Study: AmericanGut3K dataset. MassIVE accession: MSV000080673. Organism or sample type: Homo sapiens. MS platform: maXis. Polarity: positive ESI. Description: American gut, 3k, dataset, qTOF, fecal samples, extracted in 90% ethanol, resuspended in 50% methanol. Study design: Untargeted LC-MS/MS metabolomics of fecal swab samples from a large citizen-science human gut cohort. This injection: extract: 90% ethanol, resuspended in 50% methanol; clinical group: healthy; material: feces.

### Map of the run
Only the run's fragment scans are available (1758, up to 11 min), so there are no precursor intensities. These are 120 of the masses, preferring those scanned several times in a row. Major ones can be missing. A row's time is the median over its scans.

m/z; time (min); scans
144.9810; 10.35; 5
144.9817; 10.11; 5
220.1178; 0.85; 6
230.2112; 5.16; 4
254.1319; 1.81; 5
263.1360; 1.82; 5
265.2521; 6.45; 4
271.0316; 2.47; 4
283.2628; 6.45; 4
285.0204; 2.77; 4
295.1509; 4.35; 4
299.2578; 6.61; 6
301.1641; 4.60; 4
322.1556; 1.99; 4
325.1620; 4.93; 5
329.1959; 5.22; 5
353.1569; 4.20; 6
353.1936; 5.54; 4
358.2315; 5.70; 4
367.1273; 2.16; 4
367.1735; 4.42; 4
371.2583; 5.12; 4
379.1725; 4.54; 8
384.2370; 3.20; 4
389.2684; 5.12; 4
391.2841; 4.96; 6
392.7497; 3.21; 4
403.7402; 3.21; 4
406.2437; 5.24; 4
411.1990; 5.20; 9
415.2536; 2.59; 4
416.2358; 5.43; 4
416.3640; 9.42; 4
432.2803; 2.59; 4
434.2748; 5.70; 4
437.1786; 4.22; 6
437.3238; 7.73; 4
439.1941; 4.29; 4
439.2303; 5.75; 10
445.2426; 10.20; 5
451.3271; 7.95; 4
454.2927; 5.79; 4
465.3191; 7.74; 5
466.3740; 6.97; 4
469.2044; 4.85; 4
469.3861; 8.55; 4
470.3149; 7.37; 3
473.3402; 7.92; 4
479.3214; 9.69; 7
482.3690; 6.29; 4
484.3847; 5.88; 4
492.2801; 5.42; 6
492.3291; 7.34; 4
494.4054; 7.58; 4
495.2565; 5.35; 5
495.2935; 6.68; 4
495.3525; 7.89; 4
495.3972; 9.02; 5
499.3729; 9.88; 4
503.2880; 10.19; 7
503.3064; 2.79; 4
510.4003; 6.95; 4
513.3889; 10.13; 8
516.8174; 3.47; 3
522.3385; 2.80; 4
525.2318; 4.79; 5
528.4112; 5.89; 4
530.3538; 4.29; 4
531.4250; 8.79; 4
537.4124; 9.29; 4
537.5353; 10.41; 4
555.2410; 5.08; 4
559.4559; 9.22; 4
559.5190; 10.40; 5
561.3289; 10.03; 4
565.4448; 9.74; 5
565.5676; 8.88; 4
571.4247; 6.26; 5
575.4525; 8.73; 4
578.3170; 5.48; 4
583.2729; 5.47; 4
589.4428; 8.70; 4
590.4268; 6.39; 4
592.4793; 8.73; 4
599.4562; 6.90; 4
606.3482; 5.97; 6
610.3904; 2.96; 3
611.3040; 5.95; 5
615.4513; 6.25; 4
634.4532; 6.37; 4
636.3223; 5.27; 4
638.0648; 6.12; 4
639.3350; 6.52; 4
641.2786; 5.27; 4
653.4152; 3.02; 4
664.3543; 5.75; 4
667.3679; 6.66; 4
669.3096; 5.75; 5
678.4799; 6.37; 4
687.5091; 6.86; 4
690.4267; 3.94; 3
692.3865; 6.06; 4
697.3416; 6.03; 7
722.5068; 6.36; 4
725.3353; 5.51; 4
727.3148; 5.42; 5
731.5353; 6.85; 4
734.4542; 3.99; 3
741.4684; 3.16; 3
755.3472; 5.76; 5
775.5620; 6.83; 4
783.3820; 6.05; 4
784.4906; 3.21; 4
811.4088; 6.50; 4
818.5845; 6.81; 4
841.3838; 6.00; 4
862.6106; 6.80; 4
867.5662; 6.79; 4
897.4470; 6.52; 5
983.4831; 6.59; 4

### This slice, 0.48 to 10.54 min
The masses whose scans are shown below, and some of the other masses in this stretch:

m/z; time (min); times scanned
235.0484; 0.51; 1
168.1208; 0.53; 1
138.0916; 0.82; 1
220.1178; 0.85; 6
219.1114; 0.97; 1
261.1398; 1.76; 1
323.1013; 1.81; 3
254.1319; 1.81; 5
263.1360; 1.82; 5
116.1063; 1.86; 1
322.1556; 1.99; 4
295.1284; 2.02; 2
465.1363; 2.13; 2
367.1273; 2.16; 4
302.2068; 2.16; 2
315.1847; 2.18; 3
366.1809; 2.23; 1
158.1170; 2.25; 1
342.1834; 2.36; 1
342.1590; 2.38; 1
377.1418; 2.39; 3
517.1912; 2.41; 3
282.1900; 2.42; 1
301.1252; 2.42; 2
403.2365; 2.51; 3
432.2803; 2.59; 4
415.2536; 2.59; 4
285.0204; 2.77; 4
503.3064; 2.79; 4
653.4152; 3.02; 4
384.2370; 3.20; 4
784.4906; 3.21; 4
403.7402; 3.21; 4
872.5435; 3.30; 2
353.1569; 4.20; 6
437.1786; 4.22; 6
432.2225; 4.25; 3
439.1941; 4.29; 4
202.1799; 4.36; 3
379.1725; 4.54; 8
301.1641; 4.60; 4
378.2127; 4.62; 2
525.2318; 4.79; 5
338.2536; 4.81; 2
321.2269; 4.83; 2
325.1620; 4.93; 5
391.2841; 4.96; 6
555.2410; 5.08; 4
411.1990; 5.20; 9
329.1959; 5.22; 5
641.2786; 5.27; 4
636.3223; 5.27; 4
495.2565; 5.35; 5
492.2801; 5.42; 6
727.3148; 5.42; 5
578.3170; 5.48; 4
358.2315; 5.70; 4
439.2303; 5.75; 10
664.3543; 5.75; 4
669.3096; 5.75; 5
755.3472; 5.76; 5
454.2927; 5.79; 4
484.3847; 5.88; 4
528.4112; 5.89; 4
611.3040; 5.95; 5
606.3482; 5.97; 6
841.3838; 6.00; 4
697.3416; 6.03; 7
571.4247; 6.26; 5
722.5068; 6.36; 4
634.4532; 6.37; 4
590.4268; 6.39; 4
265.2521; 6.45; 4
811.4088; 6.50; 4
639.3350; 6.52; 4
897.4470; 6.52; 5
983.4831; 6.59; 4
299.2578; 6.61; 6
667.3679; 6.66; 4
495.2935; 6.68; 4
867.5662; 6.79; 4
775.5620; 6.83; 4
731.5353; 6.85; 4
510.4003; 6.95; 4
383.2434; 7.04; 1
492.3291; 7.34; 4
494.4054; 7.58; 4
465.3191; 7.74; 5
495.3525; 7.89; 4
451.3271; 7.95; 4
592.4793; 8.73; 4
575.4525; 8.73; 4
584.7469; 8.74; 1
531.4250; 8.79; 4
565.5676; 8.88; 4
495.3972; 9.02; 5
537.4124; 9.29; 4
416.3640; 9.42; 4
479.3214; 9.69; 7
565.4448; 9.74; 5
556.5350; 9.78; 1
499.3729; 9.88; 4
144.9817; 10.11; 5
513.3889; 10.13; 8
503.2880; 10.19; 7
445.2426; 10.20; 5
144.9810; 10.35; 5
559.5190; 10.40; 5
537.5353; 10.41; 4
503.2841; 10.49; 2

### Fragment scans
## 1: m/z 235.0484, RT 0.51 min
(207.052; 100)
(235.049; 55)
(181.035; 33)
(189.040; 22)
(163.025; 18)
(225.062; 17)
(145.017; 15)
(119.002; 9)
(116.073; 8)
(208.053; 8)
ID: Likely metal adduct ion. Estimated probability 0.90.

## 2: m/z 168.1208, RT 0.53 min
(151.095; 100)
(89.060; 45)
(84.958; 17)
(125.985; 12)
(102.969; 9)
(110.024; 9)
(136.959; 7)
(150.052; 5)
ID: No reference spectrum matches. No formula scored well. Losses from the precursor: NH3 to 151.095.

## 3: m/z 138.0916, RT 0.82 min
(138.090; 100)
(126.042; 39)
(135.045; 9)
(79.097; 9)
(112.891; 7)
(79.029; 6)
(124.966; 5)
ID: Composition C8H12NO+; not identified further. A better scan would help confirm this.

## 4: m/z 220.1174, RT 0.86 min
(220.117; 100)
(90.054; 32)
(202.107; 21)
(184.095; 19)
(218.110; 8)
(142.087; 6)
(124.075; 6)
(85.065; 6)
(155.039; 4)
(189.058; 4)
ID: Composition C9H18NO5+; not identified further. A better scan would help confirm this.

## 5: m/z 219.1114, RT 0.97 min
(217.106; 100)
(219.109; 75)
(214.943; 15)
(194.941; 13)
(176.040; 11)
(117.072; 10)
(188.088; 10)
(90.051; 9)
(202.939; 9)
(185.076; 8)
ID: Ion formula probably C12H15N2O2+. A better scan would help confirm this.

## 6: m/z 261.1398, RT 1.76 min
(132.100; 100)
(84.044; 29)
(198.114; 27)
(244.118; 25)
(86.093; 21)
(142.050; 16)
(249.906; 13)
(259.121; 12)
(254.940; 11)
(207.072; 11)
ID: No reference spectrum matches. No formula scored well. Small ions: 84.044 C4H6NO+.

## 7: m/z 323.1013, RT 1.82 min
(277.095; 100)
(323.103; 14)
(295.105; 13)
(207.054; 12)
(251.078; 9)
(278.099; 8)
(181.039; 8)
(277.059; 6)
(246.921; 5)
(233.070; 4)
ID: Ion C18H15N2O4+, likely [M+H]+ of C18H14N2O4; structure open. A better scan would help confirm this. Estimated probability 0.77.
Annotated peaks:
  323.103: C18H15N2O4+ (precursor)
  277.095: C17H13N2O2+ (CH2O2 lost)
  277.059: C16H9N2O3+ (C2H6O lost)
  207.054: C13H7N2O+

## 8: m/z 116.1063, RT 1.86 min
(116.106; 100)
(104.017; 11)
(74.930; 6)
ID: Ion formula probably C6H14NO+. A better scan would help confirm this.

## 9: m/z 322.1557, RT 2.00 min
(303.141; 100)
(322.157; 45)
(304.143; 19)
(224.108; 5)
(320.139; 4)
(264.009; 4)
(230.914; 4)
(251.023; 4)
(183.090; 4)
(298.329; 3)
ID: Ion formula probably C19H20N3O2+. A better scan would help confirm this.

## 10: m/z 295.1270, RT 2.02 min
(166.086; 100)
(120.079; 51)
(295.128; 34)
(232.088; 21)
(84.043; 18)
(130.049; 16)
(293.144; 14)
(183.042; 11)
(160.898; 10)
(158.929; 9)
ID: Tentatively Glutamylphenylalanine, NC(CCC(=O)NC(Cc1ccccc1)C(=O)O)C(=O)O (C14H18N2O5, [M+H]+). Estimated probability 0.61.
Annotated peaks:
  295.128: C14H19N2O5+ (precursor)
  166.086: C9H12NO2+
  130.049: C5H8NO3+
Chance of each structure for C14H18N2O5 [M+H]+:
  Glutamylphenylalanine, NC(CCC(=O)NC(Cc1ccccc1)C(=O)O)C(=O)O 0.61
  other 0.39

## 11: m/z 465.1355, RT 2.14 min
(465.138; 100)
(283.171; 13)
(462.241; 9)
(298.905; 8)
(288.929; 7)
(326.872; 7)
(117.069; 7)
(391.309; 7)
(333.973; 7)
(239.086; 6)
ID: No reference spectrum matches. No formula scored well. Small ions: 117.069 C9H9+.

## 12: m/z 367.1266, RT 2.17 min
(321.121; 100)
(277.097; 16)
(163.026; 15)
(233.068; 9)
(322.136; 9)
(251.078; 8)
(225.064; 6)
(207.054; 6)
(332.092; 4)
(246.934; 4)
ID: Ion formula probably C20H19N2O5+. A better scan would help confirm this. Estimated probability 0.87.
Annotated peaks:
  321.121: C19H17N2O3+ (CH2O2 lost)
  277.097: C17H13N2O2+ (C3H6O3 lost)
  207.054: C13H7N2O+
  163.026: C8H5NO3+•

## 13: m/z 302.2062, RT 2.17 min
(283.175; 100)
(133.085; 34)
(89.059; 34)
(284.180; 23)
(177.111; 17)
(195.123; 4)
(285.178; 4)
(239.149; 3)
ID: Likely magnesium adduct ion: MgC16H31O2Na+. Estimated probability 0.53.

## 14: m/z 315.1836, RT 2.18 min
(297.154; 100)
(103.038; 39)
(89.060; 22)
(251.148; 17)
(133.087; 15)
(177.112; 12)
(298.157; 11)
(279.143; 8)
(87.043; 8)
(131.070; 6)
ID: Likely magnesium adduct ion: MgC15H31O3S+. Estimated probability 0.50.

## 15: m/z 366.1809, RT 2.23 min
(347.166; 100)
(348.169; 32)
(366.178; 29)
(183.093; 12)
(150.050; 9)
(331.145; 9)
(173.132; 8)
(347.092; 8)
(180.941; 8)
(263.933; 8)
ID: Ion formula probably C21H24N3O3+.

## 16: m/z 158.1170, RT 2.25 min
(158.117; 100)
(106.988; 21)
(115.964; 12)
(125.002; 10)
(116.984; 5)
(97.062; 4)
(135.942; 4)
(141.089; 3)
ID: Ion formula probably C8H16NO2+. A better scan would help confirm this.

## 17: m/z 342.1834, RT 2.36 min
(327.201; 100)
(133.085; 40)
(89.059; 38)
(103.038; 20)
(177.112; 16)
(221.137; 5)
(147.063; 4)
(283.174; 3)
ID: Likely magnesium adduct ion: MgC18H28N3S+. Estimated probability 0.64.

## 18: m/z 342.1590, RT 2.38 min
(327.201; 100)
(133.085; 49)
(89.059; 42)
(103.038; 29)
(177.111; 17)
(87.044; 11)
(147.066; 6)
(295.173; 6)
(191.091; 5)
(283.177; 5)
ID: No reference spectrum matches. No formula scored well. Small ions: 103.038 C4H7O3+, 89.059 C4H9O2+, 87.044 C4H7O2+.

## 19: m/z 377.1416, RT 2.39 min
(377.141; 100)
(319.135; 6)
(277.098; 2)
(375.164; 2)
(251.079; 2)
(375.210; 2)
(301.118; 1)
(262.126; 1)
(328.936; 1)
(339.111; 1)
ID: Ion formula probably C14H26NaO10+. A better scan would help confirm this.

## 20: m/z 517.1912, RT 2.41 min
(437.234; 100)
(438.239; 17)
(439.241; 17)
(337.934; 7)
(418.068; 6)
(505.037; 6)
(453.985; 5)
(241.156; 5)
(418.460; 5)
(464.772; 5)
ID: Ion formula probably C18H38NaO13S+. This ion alone may not settle the call. Estimated probability 0.63.
Annotated peaks:
  437.234: C18H38NaO10+ (SO3 lost)

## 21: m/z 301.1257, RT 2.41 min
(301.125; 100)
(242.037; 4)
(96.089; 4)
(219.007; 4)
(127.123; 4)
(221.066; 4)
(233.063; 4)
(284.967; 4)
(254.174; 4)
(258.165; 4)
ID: Ion formula probably C12H22NaO7+. This ion alone may not settle the call.

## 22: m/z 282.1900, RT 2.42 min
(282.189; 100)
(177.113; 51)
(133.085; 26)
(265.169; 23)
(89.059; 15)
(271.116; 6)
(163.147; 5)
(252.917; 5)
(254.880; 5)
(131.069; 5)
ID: Composition C12H28NO6+; not identified further. A better scan would help confirm this. Estimated probability 0.91.
Annotated peaks:
  282.189: C12H28NO6+ (precursor)
  133.085: C6H13O3+
  131.069: C6H11O3+
  89.059: C4H9O2+

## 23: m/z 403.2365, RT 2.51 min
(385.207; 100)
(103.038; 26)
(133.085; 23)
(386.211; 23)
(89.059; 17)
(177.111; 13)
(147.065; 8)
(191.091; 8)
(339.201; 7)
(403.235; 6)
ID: Likely magnesium adduct ion: MgC14H36N4O6Na+. Estimated probability 0.73.

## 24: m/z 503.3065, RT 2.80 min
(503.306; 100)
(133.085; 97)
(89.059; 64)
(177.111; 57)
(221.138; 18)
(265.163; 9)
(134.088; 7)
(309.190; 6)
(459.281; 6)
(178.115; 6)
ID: Level 2: undecaethylene glycol | C22H46O12 | [M+H]+ | C(COCCOCCOCCO)OCCOCCOCCOCCOCCOCCOCCO.
Annotated peaks:
  503.306: C22H47O12+ (precursor)
  459.281: C20H43O11+ (C2H4O lost)
  265.163: C12H25O6+
  221.138: C10H21O5+
  133.085: C6H13O3+
  89.059: C4H9O2+

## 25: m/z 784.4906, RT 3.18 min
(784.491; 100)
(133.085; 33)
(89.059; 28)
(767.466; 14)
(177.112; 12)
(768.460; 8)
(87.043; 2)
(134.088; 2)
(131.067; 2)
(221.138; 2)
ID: Composition C34H74NO18+; not identified further. Estimated probability 0.93.
Annotated peaks:
  784.491: C34H74NO18+ (precursor)
  768.460: C33H70NO18+ (CH4 lost)
  767.466: C34H71O18+ (NH3 lost)
  221.138: C10H21O5+
  133.085: C6H13O3+
  89.059: C4H9O2+

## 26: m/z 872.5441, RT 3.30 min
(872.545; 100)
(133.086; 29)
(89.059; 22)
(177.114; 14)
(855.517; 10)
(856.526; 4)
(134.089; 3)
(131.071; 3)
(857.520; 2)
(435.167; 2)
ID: Composition C38H82NO20+; not identified further. Estimated probability 0.97.
Annotated peaks:
  872.545: C38H82NO20+ (precursor)
  855.517: C38H79O20+ (NH3 lost)
  133.086: C6H13O3+
  89.059: C4H9O2+

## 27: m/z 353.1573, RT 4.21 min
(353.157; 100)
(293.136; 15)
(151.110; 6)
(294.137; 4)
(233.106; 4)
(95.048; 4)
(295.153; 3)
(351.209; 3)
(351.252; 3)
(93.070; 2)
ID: Composition C16H26NaO7+; not identified further. Estimated probability 0.90.
Annotated peaks:
  353.157: C16H26NaO7+ (precursor)
  293.136: C14H22NaO5+ (C2H4O2 lost)
  151.110: C8H16NaO+
  95.048: C6H7O+
  93.070: C7H9+
Chance of each structure for C16H26O7 [M+Na]+:
  C=CCC1OC(CC(COC(C)=O)OC(C)=O)C(O)C(C)C1O 0.04
  CC(=O)OCC1OC(C)C(OC(C)=O)C(OC(C)=O)C(C)C1C 0.04
  CC(=O)OCC1OC(C(C)C)C(C)C(OC(C)=O)C1OC(C)=O 0.03
  other 0.89

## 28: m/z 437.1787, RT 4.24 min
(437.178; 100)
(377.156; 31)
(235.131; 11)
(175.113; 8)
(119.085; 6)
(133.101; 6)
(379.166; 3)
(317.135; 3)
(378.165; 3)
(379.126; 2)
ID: Ion C20H30NaO9+, likely [M+Na]+ of C20H30O9; structure open. Estimated probability 0.94.
Annotated peaks:
  437.178: C20H30NaO9+ (precursor)
  377.156: C18H26NaO7+ (C2H4O2 lost)
  317.135: C16H22NaO5+
  133.101: C10H13+
  119.085: C9H11+
Chance of each structure for C20H30O9 [M+Na]+:
  C=C(CCOC(C)=O)CC1CC(OC(C)=O)C(OC(C)=O)C(CCOC(C)=O)O1 0.11
  CC(=O)OC(C)CC(CC(CC1CC2CC(CC(=O)O2)O1)OC(C)=O)OC(C)=O (in silico) 0.09
  CC(=O)OC(C)CC(CC(CC1CC(OC(C)=O)C=CO1)OC(C)=O)OC(C)=O (in silico) 0.05
  C=CC(CC(COC(C)=O)OC(C)=O)OC(C=C)CC(COC(C)=O)OC(C)=O 0.04
  other 0.71

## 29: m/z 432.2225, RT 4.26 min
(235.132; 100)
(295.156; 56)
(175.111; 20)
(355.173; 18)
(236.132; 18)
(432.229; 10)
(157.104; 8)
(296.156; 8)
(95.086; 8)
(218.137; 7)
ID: Appears at about the same time as scan 28, and together they fit one molecule, C20H30O9, as [M+Na]+ there and [M+NH4]+ here. That would make the ion C20H34NO9+.
Annotated peaks:
  355.173: C18H27O7+ (C2H7NO2 lost)
  295.156: C19H21NO2+•
  235.132: C14H19O3+
  175.111: C12H15O+
  95.086: C7H11+

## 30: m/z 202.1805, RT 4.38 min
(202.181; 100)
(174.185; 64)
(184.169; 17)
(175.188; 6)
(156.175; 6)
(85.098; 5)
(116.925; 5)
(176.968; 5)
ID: Ion C11H24NO2+, likely [M+H]+ of C11H23NO2; structure open. Estimated probability 0.96.
Annotated peaks:
  202.181: C11H24NO2+ (precursor)
  184.169: C11H22NO+ (H2O lost)
  174.185: C10H24NO+ (CO lost)
  156.175: C10H22N+ (CH2O2 lost)
Chance of each structure for C11H23NO2 [M+H]+:
  CCCCCCCCN(C=O)CCO (in silico) 0.18
  other 0.82

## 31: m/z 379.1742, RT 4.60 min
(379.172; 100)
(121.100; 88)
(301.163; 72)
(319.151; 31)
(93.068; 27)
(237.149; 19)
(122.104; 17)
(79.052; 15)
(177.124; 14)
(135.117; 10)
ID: Ion C18H28NaO7+, likely [M+Na]+ of C18H28O7; structure open. Estimated probability 0.94. Likely class: Carboxylic acids and derivatives.
Annotated peaks:
  379.172: C18H28NaO7+ (precursor)
  319.151: C16H24NaO5+ (C2H4O2 lost)
  237.149: C14H21O3+
  135.117: C10H15+
  121.100: C9H13+

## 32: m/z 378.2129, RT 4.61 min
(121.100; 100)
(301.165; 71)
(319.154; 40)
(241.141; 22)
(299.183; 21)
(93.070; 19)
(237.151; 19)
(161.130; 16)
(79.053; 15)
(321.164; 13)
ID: Ion C17H32NO8+, likely [M+NH4]+ of C17H28O8; structure open. Estimated probability 0.95.
Annotated peaks:
  301.165: C15H25O6+ (C2H7NO2 lost)
  299.183: C16H27O5+ (CH5NO3 lost)
  121.100: C9H13+
  93.070: C7H9+
Chance of each structure for C17H28O8 [M+NH4]+:
  [5-acetyloxy-3,3-bis(2-acetyloxyethyl)pentyl] acetate, CC(=O)OCCC(CCOC(C)=O)(CCOC(C)=O)CCOC(C)=O 0.14
  4,6,8-triacetyloxynonan-2-yl acetate, CC(=O)OC(C)CC(CC(CC(C)OC(C)=O)OC(C)=O)OC(C)=O 0.11
  [(2R,3R,4R,5S)-3,4,5-triacetyloxynonan-2-yl] acetate, CCCCC(OC(C)=O)C(OC(C)=O)C(OC(C)=O)C(C)OC(C)=O 0.06
  CC(=O)OCC(CCCCCC(COC(C)=O)OC(C)=O)OC(C)=O (in silico) 0.03
  other 0.66

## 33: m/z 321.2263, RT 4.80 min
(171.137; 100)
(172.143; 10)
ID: [M+H]+ of C16H32O6, probably 2-[2-[2-(2-hydroxyethoxy)ethoxy]ethoxy]ethyl octanoate, CCCCCCCC(=O)OCCOCCOCCOCCO. A better scan would help confirm this. Estimated probability 0.74.
Annotated peaks:
  171.137: C10H19O2+
Chance of each structure for C16H32O6 [M+H]+:
  2-[2-[2-(2-hydroxyethoxy)ethoxy]ethoxy]ethyl octanoate, CCCCCCCC(=O)OCCOCCOCCOCCO 0.74
  other 0.26

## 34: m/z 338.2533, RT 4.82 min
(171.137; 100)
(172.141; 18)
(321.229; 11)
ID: Elutes with scan 33, and together they fit one molecule, C16H32O6, as [M+H]+ there and [M+NH4]+ here. That would make the ion C16H36NO6+.
Annotated peaks:
  171.137: C10H19O2+

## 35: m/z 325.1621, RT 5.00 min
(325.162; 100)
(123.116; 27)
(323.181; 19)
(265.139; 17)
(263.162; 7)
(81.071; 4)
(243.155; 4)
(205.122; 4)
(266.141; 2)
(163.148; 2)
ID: Ion C15H26NaO6+, likely [M+Na]+ of C15H26O6; structure open. Estimated probability 0.97.
Annotated peaks:
  325.162: C15H26NaO6+ (precursor)
  265.139: C13H22NaO4+ (C2H4O2 lost)
  263.162: C14H24NaO3+ (CH2O3 lost)
  243.155: C11H24NaO4+ (C4H2O2 lost)
  205.122: C13H17O2+
  163.148: C12H19+
  123.116: C9H15+
  81.071: C6H9+
Chance of each structure for C15H26O6 [M+Na]+:
  2,2-bis(acetyloxymethyl)heptyl acetate, CCCCCC(COC(C)=O)(COC(C)=O)COC(C)=O 0.08
  (3,6-diacetyloxy-2,4-dimethylheptyl) acetate, CC(=O)OCC(C)C(OC(C)=O)C(C)CC(C)OC(C)=O 0.08
  other 0.84

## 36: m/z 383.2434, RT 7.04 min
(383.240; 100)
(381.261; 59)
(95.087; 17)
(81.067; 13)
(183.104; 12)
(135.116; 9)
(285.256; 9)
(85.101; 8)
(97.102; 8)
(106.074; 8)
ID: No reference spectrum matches. No formula scored well. Small ions: 97.102 C7H13+, 85.101 C6H13+.

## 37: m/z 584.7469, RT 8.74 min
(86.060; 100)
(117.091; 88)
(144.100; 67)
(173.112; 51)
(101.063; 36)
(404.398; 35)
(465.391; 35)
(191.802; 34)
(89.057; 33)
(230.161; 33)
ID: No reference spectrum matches. No formula scored well. Small ions: 86.060 C4H8NO+.

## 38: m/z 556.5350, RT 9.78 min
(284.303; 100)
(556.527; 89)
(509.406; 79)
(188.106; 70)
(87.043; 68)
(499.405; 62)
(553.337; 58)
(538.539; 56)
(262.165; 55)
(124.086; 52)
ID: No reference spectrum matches. No formula scored well. Small ions: 124.086 C6H10N3+, 87.043 C4H7O2+.

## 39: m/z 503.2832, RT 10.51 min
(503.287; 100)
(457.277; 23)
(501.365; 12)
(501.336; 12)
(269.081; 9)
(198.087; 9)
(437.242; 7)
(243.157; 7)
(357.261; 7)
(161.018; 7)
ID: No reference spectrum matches. No formula scored well. Losses from the precursor: CH2O2 to 457.277.

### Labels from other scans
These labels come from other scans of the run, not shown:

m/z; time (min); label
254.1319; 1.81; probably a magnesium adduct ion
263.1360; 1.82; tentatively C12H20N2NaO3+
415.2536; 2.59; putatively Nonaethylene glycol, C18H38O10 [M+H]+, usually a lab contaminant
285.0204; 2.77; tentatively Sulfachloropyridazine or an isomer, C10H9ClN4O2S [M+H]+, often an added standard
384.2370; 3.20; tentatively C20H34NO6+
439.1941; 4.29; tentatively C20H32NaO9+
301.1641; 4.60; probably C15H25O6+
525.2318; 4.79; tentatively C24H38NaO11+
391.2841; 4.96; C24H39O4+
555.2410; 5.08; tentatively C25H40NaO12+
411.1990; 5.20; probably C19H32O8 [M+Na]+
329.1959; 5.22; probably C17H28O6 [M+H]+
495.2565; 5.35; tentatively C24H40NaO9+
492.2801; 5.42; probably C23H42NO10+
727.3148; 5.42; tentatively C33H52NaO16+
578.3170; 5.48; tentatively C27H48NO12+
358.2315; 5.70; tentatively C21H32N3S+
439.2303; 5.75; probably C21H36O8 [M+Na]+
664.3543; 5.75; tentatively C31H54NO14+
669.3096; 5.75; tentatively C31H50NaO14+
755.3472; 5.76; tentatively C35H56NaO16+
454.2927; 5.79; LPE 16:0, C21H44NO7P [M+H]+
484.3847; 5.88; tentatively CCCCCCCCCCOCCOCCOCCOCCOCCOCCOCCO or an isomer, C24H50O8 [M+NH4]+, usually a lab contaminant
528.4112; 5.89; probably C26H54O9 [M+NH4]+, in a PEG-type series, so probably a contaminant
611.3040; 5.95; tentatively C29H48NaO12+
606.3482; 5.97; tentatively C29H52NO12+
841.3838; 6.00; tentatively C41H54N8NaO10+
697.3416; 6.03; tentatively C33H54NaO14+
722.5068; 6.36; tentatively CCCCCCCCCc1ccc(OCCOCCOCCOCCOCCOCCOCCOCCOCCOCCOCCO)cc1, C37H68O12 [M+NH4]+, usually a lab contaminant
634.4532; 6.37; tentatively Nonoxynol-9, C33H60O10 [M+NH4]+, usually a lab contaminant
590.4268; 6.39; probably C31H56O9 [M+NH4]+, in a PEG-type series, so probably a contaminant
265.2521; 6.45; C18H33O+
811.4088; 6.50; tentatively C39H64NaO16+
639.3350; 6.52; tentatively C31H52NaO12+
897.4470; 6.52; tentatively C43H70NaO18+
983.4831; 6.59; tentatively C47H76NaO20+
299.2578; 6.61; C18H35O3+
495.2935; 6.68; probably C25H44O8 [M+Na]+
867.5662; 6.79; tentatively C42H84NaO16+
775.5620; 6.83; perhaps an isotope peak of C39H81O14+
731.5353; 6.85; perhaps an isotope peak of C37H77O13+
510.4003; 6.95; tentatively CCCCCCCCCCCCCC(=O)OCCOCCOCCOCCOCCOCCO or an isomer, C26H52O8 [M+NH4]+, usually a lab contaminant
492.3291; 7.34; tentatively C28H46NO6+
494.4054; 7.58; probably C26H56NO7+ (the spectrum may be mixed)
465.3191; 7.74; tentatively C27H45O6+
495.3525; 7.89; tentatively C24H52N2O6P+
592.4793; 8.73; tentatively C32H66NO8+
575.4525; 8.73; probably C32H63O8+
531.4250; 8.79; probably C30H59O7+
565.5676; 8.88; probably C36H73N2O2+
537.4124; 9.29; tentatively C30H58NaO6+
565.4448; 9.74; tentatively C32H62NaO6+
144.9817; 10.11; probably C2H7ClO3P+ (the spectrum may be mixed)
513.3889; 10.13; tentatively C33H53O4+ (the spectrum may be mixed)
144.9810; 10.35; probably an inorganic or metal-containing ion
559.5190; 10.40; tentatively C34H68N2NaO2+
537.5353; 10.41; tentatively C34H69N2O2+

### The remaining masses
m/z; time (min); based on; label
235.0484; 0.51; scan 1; probably a metal adduct ion
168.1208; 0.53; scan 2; not assigned
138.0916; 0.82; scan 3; probably C8H12NO+
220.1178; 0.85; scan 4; probably C9H18NO5+
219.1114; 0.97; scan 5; tentatively C12H15N2O2+
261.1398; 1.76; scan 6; not assigned
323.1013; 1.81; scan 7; probably C18H14N2O4 [M+H]+
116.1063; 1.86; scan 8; tentatively C6H14NO+
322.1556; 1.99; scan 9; tentatively C19H20N3O2+
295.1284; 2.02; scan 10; tentatively Glutamylphenylalanine, C14H18N2O5 [M+H]+
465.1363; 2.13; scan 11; not assigned
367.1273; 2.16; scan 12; tentatively C20H19N2O5+
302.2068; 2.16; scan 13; probably a magnesium adduct ion
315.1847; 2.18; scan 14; probably a magnesium adduct ion
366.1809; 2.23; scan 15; tentatively C21H24N3O3+
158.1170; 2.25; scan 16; tentatively C8H16NO2+
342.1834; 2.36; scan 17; probably a magnesium adduct ion, in a PEG-type series, so probably a contaminant
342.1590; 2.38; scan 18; not assigned
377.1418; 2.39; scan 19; tentatively C14H26NaO10+
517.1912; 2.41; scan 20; tentatively C18H38NaO13S+
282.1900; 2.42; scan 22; probably C12H28NO6+
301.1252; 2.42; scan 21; tentatively C12H22NaO7+
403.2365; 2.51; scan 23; probably a magnesium adduct ion
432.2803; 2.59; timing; probably [M+NH4]+ of the molecule that gives 415.2536 (putatively Nonaethylene glycol), usually a lab contaminant
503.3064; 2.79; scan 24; putatively undecaethylene glycol, C22H46O12 [M+H]+, usually a lab contaminant
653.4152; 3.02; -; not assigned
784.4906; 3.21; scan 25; C34H74NO18+
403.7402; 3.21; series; probably a PEG-type polymer or detergent, one of a series with steps of C2H4O
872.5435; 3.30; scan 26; C38H82NO20+
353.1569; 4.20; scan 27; C16H26NaO7+
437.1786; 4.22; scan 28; probably C20H30O9 [M+Na]+
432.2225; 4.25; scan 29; C20H34NO9+
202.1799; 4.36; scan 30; probably C11H23NO2 [M+H]+
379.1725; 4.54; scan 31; probably C18H28O7 [M+Na]+
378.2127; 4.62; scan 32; probably C17H28O8 [M+NH4]+
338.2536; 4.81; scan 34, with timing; probably [M+NH4]+ of the molecule that gives 321.2269 (C16H32O6), usually a lab contaminant
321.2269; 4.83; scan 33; likely 2-[2-[2-(2-hydroxyethoxy)ethoxy]ethoxy]ethyl octanoate, C16H32O6 [M+H]+, usually a lab contaminant
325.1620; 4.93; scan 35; probably C15H26O6 [M+Na]+
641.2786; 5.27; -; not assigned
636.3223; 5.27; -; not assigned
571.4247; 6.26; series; probably a PEG-type polymer or detergent, one of a series with steps of C2H4O
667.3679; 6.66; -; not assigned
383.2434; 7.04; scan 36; not assigned
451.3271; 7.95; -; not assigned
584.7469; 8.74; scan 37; not assigned
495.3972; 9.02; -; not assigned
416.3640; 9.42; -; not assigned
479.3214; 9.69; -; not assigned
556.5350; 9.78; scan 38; not assigned
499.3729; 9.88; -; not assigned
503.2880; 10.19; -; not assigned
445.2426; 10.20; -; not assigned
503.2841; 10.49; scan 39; not assigned

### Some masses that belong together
- At 2.59 min, 2 masses probably come from one molecule, putatively Nonaethylene glycol (C18H38O10), usually a lab contaminant: 415.2536 [M+H]+ and 432.2803 [M+NH4]+.
- At 4.83 min, 2 masses probably come from one molecule, likely 2-[2-[2-(2-hydroxyethoxy)ethoxy]ethoxy]ethyl octanoate (C16H32O6), usually a lab contaminant: 321.2269 [M+H]+ and 338.2536 [M+NH4]+.